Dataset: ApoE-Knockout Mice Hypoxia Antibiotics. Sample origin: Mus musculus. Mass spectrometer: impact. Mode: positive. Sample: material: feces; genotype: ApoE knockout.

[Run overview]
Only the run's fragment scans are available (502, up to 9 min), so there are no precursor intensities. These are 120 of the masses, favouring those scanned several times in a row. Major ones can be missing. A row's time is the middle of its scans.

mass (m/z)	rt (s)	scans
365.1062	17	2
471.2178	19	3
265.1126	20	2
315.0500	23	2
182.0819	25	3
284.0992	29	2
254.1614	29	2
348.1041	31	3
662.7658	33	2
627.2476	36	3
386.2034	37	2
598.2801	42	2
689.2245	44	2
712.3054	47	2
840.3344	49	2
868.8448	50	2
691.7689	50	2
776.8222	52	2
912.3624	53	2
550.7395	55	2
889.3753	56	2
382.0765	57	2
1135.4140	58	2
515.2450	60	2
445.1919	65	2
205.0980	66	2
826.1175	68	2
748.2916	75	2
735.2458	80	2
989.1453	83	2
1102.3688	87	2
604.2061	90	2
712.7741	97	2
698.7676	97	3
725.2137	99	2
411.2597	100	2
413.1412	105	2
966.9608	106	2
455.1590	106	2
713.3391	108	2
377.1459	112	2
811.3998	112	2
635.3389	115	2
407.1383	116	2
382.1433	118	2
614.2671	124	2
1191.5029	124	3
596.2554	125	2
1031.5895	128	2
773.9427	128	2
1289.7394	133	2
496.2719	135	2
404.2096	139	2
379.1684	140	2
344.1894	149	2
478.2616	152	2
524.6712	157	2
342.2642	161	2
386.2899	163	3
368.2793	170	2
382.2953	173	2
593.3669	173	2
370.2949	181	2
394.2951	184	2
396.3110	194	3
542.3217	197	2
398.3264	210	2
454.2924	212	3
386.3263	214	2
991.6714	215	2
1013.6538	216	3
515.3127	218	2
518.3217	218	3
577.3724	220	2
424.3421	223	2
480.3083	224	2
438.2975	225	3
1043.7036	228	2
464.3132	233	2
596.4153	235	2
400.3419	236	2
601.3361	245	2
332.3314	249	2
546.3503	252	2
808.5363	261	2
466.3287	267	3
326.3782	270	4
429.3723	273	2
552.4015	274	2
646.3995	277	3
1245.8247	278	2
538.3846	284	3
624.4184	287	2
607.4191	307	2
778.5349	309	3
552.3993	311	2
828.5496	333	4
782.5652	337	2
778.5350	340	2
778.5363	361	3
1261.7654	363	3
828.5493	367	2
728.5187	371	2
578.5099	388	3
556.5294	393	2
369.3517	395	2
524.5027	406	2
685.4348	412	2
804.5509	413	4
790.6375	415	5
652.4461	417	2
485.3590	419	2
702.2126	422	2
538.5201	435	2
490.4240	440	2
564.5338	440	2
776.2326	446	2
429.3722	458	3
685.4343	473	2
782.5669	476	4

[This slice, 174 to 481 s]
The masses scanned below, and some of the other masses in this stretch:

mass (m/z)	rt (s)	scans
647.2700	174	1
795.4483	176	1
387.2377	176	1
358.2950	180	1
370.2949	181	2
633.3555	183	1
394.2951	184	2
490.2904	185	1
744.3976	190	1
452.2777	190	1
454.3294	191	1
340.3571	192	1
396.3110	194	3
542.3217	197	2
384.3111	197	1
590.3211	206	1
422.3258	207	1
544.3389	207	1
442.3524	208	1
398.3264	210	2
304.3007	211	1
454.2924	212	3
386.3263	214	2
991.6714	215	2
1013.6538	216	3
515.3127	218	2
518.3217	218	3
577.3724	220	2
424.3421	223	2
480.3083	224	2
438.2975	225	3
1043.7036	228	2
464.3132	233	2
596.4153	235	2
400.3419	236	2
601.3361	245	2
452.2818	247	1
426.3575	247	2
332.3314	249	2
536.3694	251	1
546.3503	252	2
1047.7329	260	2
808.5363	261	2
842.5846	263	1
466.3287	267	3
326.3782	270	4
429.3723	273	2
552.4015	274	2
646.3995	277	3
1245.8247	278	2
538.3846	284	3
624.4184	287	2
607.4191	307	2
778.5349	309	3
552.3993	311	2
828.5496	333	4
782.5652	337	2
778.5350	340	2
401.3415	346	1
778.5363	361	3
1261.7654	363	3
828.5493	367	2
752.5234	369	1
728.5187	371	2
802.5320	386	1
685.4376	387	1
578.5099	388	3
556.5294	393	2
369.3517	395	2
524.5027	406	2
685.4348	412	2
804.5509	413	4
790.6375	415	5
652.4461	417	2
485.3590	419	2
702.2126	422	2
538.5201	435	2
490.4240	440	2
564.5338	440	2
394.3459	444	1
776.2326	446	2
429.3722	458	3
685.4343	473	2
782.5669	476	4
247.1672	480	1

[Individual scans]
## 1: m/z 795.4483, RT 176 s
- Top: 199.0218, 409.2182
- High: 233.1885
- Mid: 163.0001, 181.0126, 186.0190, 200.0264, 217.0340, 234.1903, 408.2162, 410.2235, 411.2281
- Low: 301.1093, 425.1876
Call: Best ion formula, uncertain: C40H68NaO14+. (p = 0.84).
Assigned peaks: 163.0001 C6H4NaO4+ | 181.0126 C8H5O5+ | 199.0218 C6H8NaO6+ | 217.0340 C8H9O7+ | 233.1885 C14H26NaO+ | 408.2162 C22H32O7+•

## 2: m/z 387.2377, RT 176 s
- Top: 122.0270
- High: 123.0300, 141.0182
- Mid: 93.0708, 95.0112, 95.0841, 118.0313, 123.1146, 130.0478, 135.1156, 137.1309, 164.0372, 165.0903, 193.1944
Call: Best ion formula, uncertain: C20H35O7+. Some main peaks are unassigned, so the spectrum may be mixed.

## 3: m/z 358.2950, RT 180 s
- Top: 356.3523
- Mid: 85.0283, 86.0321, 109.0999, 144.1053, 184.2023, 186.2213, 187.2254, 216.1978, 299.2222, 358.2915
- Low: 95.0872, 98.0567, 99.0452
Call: Best ion formula, uncertain: C20H40NO4+. A better scan would help confirm this.

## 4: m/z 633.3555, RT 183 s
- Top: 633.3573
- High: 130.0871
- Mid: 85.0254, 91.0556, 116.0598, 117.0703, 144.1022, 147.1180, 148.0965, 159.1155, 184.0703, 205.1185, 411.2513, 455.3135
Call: By mass alone: 148.0965 C6H14NO3+, 144.1022 C7H14NO2+, 130.0871 C6H12NO2+, 117.0703 C9H9+. No formula scored well. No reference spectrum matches.

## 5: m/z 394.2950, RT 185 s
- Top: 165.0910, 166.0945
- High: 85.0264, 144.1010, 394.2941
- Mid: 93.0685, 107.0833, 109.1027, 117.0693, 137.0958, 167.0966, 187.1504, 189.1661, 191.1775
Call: Best ion formula, uncertain: C23H40NO4+.

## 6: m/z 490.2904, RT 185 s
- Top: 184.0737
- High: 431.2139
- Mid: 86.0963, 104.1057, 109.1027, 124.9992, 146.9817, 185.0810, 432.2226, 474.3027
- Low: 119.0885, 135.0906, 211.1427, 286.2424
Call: Best ion formula, uncertain: C22H46NNaO7P+. (p = 0.81).
Assigned peaks: 86.0963 C5H12N+ | 146.9817 C2H5NaO4P+ | 185.0810 C9H13O4+

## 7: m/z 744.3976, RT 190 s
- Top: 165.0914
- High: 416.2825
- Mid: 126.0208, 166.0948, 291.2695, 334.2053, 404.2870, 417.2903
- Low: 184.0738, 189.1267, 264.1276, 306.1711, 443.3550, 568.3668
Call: Ion C37H62NO12S+, likely [M+H]+ of C37H61NO12S; structure open. (p = 0.88).
Ranked candidates for C37H61NO12S [M+H]+: 21% Cc1c(C)c2c(c(C)c1OC1OC(C(=O)O)C(O)C(O)C1O)CCC(C)(CCCC(C)CCCC(C)CCCC(C)C(=O)NCCS(=O)(=O)O)O2 (in silico) | 79% other
Assigned peaks: 165.0914 C10H13O2+ | 189.1267 C13H17O+ | 291.2695 C20H35O+ | 334.2053 C16H32NO4S+ | 416.2825 C22H42NO4S+

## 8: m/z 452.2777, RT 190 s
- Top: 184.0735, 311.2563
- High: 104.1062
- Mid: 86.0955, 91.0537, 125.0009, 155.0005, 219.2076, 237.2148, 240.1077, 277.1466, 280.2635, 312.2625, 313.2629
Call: Best ion formula, uncertain: C21H43NO7P+. (p = 0.90).
Assigned peaks: 86.0955 C5H12N+ | 91.0537 C7H7+ | 104.1062 C5H14NO+ | 184.0735 C5H15NO4P+ | 280.2635 C18H34NO+ | 311.2563 C19H35O3+

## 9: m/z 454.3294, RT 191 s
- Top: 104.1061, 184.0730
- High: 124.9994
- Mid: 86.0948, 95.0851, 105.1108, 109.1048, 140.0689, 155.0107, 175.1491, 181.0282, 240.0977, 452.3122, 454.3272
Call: Likely the lipid LPC O-14:0 (C22H48NO6P, [M+H]+). (p = 0.76).
Assigned peaks: 95.0851 C7H11+ | 104.1061 C5H14NO+ | 124.9994 C2H6O4P+ | 155.0107 C3H8O5P+ | 184.0730 C5H15NO4P+ | 454.3272 precursor

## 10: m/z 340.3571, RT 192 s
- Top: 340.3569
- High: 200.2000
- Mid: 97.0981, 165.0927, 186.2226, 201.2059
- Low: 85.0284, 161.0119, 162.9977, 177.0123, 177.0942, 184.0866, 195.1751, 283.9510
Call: Best ion formula, uncertain: C22H46NO+.

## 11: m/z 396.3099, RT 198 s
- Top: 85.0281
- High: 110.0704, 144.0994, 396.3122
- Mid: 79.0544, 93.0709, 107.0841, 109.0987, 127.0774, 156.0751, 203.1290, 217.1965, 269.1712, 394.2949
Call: Best ion formula, uncertain: C23H42NO4+.

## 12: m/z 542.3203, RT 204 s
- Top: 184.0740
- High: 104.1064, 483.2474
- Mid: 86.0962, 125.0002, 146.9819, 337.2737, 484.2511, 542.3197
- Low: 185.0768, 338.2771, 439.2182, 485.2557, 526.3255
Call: Best ion formula, uncertain: C26H50NNaO7P+. (p = 0.87).
Assigned peaks: 86.0962 C5H12N+ | 104.1064 C5H14NO+ | 146.9819 C2H5NaO4P+ | 337.2737 C21H37O3+ | 483.2474 C23H41NaO7P+ | 542.3197 precursor

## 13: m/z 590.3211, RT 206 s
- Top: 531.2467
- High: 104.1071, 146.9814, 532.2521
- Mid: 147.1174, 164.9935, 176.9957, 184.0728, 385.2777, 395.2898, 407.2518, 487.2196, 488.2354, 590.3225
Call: Tentatively the lipid LPC 22:6 (C30H50NO7P, [M+Na]+). (p = 0.59).
Assigned peaks: 104.1071 C5H14NO+ | 146.9814 C2H5NaO4P+ | 147.1174 C11H15+ | 487.2196 C25H37NaO6P+ | 531.2467 C27H41NaO7P+ | 590.3225 precursor

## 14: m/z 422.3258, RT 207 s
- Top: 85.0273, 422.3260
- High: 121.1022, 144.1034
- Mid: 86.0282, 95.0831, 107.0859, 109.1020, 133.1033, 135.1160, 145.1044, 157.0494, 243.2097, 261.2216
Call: The ion is C25H44NO4+. A better scan would help confirm this.

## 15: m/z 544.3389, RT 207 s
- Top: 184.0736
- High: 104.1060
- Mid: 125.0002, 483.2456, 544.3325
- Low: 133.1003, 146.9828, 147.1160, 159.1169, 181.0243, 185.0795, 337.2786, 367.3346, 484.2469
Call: Likely the lipid LPC 20:4 (C28H50NO7P, [M+H]+). (p = 0.85).
Assigned peaks: 104.1060 C5H14NO+ | 125.0002 C2H6O4P+ | 184.0736 C5H15NO4P+

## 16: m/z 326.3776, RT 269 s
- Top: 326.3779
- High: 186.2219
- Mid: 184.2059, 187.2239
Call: Likely Didecyl-dimethylammonium, CCCCCCCCCC[N+](C)(C)CCCCCCCCCC or a close isomer (C22H48N, [M]+). (p = 0.79). Likely class: Organonitrogen compounds. A better scan would help confirm this.
Ranked candidates for C22H48N [M]+: 40% Didecyl-dimethylammonium, CCCCCCCCCC[N+](C)(C)CCCCCCCCCC | 60% other
Assigned peaks: 184.2059 C12H26N+ | 186.2219 C12H28N+ | 326.3779 precursor

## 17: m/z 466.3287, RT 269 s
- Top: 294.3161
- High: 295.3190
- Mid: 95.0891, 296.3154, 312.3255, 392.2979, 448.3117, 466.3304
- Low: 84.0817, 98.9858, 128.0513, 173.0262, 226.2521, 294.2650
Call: Likely the lipid LPE O-18:1 (C23H48NO6P, [M+H]+). A better scan would help confirm this. (p = 0.71).
Assigned peaks: 84.0817 C5H10N+ | 226.2521 C15H32N+ | 294.3161 C20H40N+ | 312.3255 C20H42NO+ | 466.3304 precursor

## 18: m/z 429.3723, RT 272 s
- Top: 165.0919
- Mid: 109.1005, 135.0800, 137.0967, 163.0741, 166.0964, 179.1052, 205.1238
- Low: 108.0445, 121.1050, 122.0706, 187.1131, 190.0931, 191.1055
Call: The ion is C29H49O2+. A better scan would help confirm this. (p = 0.97).
Assigned peaks: 109.1005 C8H13+ | 135.0800 C9H11O+ | 137.0967 C9H13O+ | 165.0919 C10H13O2+ | 191.1055 C12H15O2+

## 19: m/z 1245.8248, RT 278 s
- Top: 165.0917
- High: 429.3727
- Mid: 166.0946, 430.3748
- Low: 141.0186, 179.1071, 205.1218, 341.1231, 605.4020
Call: Best ion formula, uncertain: C70H117O18+. (p = 0.77).
Assigned peaks: 165.0917 C10H13O2+ | 429.3727 C29H49O2+

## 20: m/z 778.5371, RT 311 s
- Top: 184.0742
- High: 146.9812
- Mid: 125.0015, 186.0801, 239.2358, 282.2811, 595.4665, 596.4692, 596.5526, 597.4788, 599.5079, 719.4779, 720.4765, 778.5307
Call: Ion C44H77NO8P+, likely [M+H]+ of C44H76NO8P; structure open. (p = 0.84).
Assigned peaks: 184.0742 C5H15NO4P+ | 239.2358 C16H31O+ | 596.4692 C38H62NO4+ | 778.5307 precursor

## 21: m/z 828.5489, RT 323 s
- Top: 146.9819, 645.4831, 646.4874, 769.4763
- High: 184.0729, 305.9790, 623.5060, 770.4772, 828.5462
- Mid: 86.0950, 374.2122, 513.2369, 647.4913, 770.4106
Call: The ion is C46H80NNaO8P+. (p = 0.98). Likely class: Glycerophospholipids.
Assigned peaks: 146.9819 C2H5NaO4P+ | 374.2122 C25H28NO2+ | 513.2369 C27H39NaO6P+ | 769.4763 C43H71NaO8P+ | 828.5462 precursor

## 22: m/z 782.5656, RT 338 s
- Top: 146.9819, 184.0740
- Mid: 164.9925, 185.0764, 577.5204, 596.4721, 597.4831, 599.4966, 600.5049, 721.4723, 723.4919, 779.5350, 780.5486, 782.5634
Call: Best ion formula, uncertain: C42H82NNaO8P+. (p = 0.64).
Assigned peaks: 146.9819 C2H5NaO4P+ | 164.9925 C2H7NaO5P+ | 577.5204 C37H69O4+ | 723.4919 C39H73NaO8P+ | 782.5634 precursor

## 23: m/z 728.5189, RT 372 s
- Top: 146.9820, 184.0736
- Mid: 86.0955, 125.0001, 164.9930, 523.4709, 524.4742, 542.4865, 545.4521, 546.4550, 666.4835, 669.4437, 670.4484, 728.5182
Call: Best ion formula, uncertain: C38H76NNaO8P+. (p = 0.75).
Assigned peaks: 86.0955 C5H12N+ | 146.9820 C2H5NaO4P+ | 164.9930 C2H7NaO5P+ | 545.4521 C33H62NaO4+ | 669.4437 C35H67NaO8P+ | 728.5182 precursor

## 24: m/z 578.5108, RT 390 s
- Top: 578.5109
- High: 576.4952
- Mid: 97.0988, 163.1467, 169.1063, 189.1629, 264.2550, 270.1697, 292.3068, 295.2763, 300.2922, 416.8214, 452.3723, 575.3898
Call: Best ion formula, uncertain: C34H69NNaO4+. This ion alone may not settle the call.

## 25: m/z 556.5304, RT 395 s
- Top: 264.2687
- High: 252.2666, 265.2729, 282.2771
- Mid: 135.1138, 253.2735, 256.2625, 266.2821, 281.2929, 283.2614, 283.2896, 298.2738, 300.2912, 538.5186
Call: Tentatively the lipid Cer 34:0;O3 (C34H69NO4, [M+H]+).

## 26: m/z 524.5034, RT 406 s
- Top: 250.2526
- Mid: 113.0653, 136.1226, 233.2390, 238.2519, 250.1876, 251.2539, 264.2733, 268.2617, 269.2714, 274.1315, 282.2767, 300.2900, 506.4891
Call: Tentatively the lipid Cer 33:1;O2 (C33H65NO3, [M+H]+). A better scan would help confirm this. (p = 0.55).
Assigned peaks: 238.2519 C16H32N+ | 250.2526 C17H32N+ | 300.2900 C18H38NO2+

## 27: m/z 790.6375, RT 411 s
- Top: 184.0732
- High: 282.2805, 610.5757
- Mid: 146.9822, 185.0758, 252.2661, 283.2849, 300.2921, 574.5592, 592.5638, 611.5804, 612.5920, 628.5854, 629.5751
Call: Losses from the precursor: C6H10O5 to 628.5854, C6H12O6 to 610.5757. No formula scored well. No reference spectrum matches.

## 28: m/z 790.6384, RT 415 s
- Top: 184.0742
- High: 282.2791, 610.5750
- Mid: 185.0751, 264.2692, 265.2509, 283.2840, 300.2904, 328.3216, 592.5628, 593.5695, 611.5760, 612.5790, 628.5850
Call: Losses from the precursor: C6H10O5 to 628.5850, C6H12O6 to 610.5750. No formula scored well. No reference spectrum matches.

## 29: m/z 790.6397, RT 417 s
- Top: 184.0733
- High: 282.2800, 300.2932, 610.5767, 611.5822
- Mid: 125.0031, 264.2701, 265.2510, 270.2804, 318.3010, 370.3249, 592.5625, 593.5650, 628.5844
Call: Losses from the precursor: C6H10O5 to 628.5844, C6H12O6 to 610.5767. No formula scored well. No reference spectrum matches.

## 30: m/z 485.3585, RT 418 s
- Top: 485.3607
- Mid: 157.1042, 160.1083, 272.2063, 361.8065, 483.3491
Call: Best ion formula, uncertain: C29H50NaO4+. This ion alone may not settle the call.

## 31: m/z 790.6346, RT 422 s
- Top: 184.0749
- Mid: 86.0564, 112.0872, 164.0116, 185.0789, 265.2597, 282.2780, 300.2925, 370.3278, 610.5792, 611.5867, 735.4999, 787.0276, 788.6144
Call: Best ion formula, uncertain: C44H89NO8P+. (p = 0.58).
Assigned peaks: 164.0116 C4H7NO4P+ | 184.0749 C12H10NO+ | 282.2780 C18H36NO+ | 610.5792 C38H76NO4+

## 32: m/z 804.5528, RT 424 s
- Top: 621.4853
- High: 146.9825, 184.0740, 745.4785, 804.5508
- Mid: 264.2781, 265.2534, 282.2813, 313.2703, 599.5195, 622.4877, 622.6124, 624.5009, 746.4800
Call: Ion C44H80NNaO8P+, likely [M+Na]+ of C44H80NO8P; structure open. (p = 0.76). Likely class: Glycerophospholipids.
Assigned peaks: 146.9825 C2H5NaO4P+ | 265.2534 C18H33O+ | 599.5195 C43H67O+ | 745.4785 C41H71NaO8P+ | 804.5508 precursor

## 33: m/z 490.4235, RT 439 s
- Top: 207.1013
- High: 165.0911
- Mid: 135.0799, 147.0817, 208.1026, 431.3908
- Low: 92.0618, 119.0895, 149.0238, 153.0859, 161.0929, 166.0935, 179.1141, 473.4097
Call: Ion C31H56NO3+, likely [M+NH4]+ of C31H52O3; structure open. A better scan would help confirm this. (p = 0.75).
Ranked candidates for C31H52O3 [M+NH4]+: 42% alpha-TOCHOPHERYL ACETATE, CC(=O)Oc1c(C)c(C)c2c(c1C)CCC(C)(CCCC(C)CCCC(C)CCCC(C)C)O2 | 58% other
Assigned peaks: 135.0799 C9H11O+ | 149.0238 C8H5O3+ | 165.0911 C10H13O2+ | 207.1013 C12H15O3+

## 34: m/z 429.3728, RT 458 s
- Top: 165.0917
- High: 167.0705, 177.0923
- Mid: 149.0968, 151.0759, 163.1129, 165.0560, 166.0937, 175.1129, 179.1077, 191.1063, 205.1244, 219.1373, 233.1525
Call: Best ion formula, uncertain: C29H49O2+. (p = 0.58).
Assigned peaks: 149.0968 C10H13O+ | 151.0759 C9H11O2+ | 165.0917 C10H13O2+ | 191.1063 C12H15O2+ | 219.1373 C14H19O2+ | 233.1525 C15H21O2+

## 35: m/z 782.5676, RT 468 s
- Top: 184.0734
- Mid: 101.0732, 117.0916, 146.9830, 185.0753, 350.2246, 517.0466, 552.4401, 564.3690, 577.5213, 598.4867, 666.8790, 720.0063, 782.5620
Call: Ion C44H81NO8P+, likely [M+H]+ of C44H80NO8P; structure open. (p = 0.89).
Assigned peaks: 117.0916 C6H13O2+ | 184.0734 C5H15NO4P+ | 552.4401 C29H63NO6P+ | 782.5620 precursor

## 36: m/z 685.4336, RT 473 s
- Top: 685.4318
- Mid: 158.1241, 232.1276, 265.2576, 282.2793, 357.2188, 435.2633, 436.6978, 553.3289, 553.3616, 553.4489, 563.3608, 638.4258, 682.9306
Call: Best ion formula, uncertain: C42H63NaO4P+. This ion alone may not settle the call.

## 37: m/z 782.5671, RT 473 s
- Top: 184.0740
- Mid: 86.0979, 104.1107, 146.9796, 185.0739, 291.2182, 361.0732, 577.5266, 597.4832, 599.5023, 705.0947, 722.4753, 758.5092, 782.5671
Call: Likely the lipid PC 36:4 (C44H80NO8P, [M+H]+). (p = 0.88).
Assigned peaks: 184.0740 C5H15NO4P+ | 597.4832 C32H70O7P+ | 599.5023 C39H67O4+ | 782.5671 precursor

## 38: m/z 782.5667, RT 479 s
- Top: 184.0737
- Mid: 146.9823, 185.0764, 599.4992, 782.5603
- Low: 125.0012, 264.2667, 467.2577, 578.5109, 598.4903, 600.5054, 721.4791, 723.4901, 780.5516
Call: Best ion formula, uncertain: C44H81NO8P+. (p = 0.70).
Assigned peaks: 184.0737 C5H15NO4P+ | 782.5603 precursor

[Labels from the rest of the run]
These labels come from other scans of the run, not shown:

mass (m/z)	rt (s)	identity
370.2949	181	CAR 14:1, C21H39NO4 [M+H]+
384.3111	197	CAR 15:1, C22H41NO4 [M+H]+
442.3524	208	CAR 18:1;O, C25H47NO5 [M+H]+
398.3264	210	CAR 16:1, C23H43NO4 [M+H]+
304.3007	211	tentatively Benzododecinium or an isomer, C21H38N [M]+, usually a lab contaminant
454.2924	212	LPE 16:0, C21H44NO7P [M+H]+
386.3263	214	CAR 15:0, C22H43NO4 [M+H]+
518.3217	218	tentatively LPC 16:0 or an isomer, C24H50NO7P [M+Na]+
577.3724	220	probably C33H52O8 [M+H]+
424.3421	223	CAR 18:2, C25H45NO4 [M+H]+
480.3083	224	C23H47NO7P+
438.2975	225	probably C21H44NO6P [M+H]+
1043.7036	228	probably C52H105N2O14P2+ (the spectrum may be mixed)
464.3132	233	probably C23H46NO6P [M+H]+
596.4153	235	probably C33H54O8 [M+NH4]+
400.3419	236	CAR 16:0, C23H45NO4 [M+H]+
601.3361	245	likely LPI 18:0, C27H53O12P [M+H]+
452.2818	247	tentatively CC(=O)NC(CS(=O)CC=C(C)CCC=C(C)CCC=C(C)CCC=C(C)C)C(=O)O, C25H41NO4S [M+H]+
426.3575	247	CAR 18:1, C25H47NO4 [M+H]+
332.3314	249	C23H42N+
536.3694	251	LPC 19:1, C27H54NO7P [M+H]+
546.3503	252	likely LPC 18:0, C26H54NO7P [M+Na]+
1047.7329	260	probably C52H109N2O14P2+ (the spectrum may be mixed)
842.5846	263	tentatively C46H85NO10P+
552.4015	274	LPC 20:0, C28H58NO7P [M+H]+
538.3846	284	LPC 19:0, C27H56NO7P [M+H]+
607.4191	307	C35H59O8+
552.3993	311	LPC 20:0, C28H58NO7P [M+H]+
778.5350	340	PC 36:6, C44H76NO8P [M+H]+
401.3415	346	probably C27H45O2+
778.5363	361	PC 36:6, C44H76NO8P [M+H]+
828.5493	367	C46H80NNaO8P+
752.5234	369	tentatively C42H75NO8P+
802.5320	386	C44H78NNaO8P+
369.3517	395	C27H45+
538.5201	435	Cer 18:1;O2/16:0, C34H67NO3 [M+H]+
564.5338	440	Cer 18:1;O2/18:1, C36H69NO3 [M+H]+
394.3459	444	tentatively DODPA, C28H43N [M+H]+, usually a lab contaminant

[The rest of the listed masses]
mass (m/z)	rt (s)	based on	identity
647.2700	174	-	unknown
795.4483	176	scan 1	tentatively C40H68NaO14+
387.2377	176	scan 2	tentatively C20H35O7+ (the spectrum may be mixed)
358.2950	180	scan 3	tentatively C20H40NO4+
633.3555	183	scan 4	unknown
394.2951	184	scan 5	tentatively C23H40NO4+
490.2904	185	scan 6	tentatively C22H46NNaO7P+
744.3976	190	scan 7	probably C37H61NO12S [M+H]+
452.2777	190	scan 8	tentatively C21H43NO7P+
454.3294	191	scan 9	likely LPC O-14:0, C22H48NO6P [M+H]+
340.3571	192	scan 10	tentatively C22H46NO+
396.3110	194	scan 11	tentatively C23H42NO4+
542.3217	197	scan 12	tentatively C26H50NNaO7P+
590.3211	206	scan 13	tentatively LPC 22:6, C30H50NO7P [M+Na]+
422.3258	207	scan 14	probably C25H44NO4+
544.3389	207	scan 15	likely LPC 20:4, C28H50NO7P [M+H]+
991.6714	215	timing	probably [2M+H]+ of the molecule that gives 518.3217 (tentatively LPC 16:0 or an isomer)
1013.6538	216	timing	probably [2M+Na]+ of the molecule that gives 518.3217 (tentatively LPC 16:0 or an isomer)
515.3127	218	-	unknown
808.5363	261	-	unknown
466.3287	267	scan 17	likely LPE O-18:1, C23H48NO6P [M+H]+
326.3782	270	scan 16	likely Didecyl-dimethylammonium or an isomer, C22H48N [M]+, usually a lab contaminant
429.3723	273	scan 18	probably C29H49O2+
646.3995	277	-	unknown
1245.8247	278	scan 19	tentatively C70H117O18+
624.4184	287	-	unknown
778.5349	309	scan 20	probably C44H76NO8P [M+H]+
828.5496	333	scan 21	C46H80NNaO8P+
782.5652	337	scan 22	tentatively C42H82NNaO8P+
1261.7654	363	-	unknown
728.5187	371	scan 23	tentatively C38H76NNaO8P+
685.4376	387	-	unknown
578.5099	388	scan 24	tentatively C34H69NNaO4+
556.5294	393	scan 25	tentatively Cer 34:0;O3, C34H69NO4 [M+H]+
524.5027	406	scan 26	tentatively Cer 33:1;O2, C33H65NO3 [M+H]+
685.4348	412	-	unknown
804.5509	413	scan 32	probably C44H80NO8P [M+Na]+
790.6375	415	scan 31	tentatively C44H89NO8P+
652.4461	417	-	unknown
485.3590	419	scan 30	tentatively C29H50NaO4+
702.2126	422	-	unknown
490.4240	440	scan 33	probably C31H52O3 [M+NH4]+
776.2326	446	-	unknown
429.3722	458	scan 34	tentatively C29H49O2+
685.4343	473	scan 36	tentatively C42H63NaO4P+
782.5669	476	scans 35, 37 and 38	likely PC 36:4, C44H80NO8P [M+H]+
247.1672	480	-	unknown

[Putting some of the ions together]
- At 218 s, 3 masses probably come from one molecule, tentatively LPC 16:0 or an isomer (C24H50NO7P): 518.3217 [M+Na]+, 991.6714 [2M+H]+ and 1013.6538 [2M+Na]+.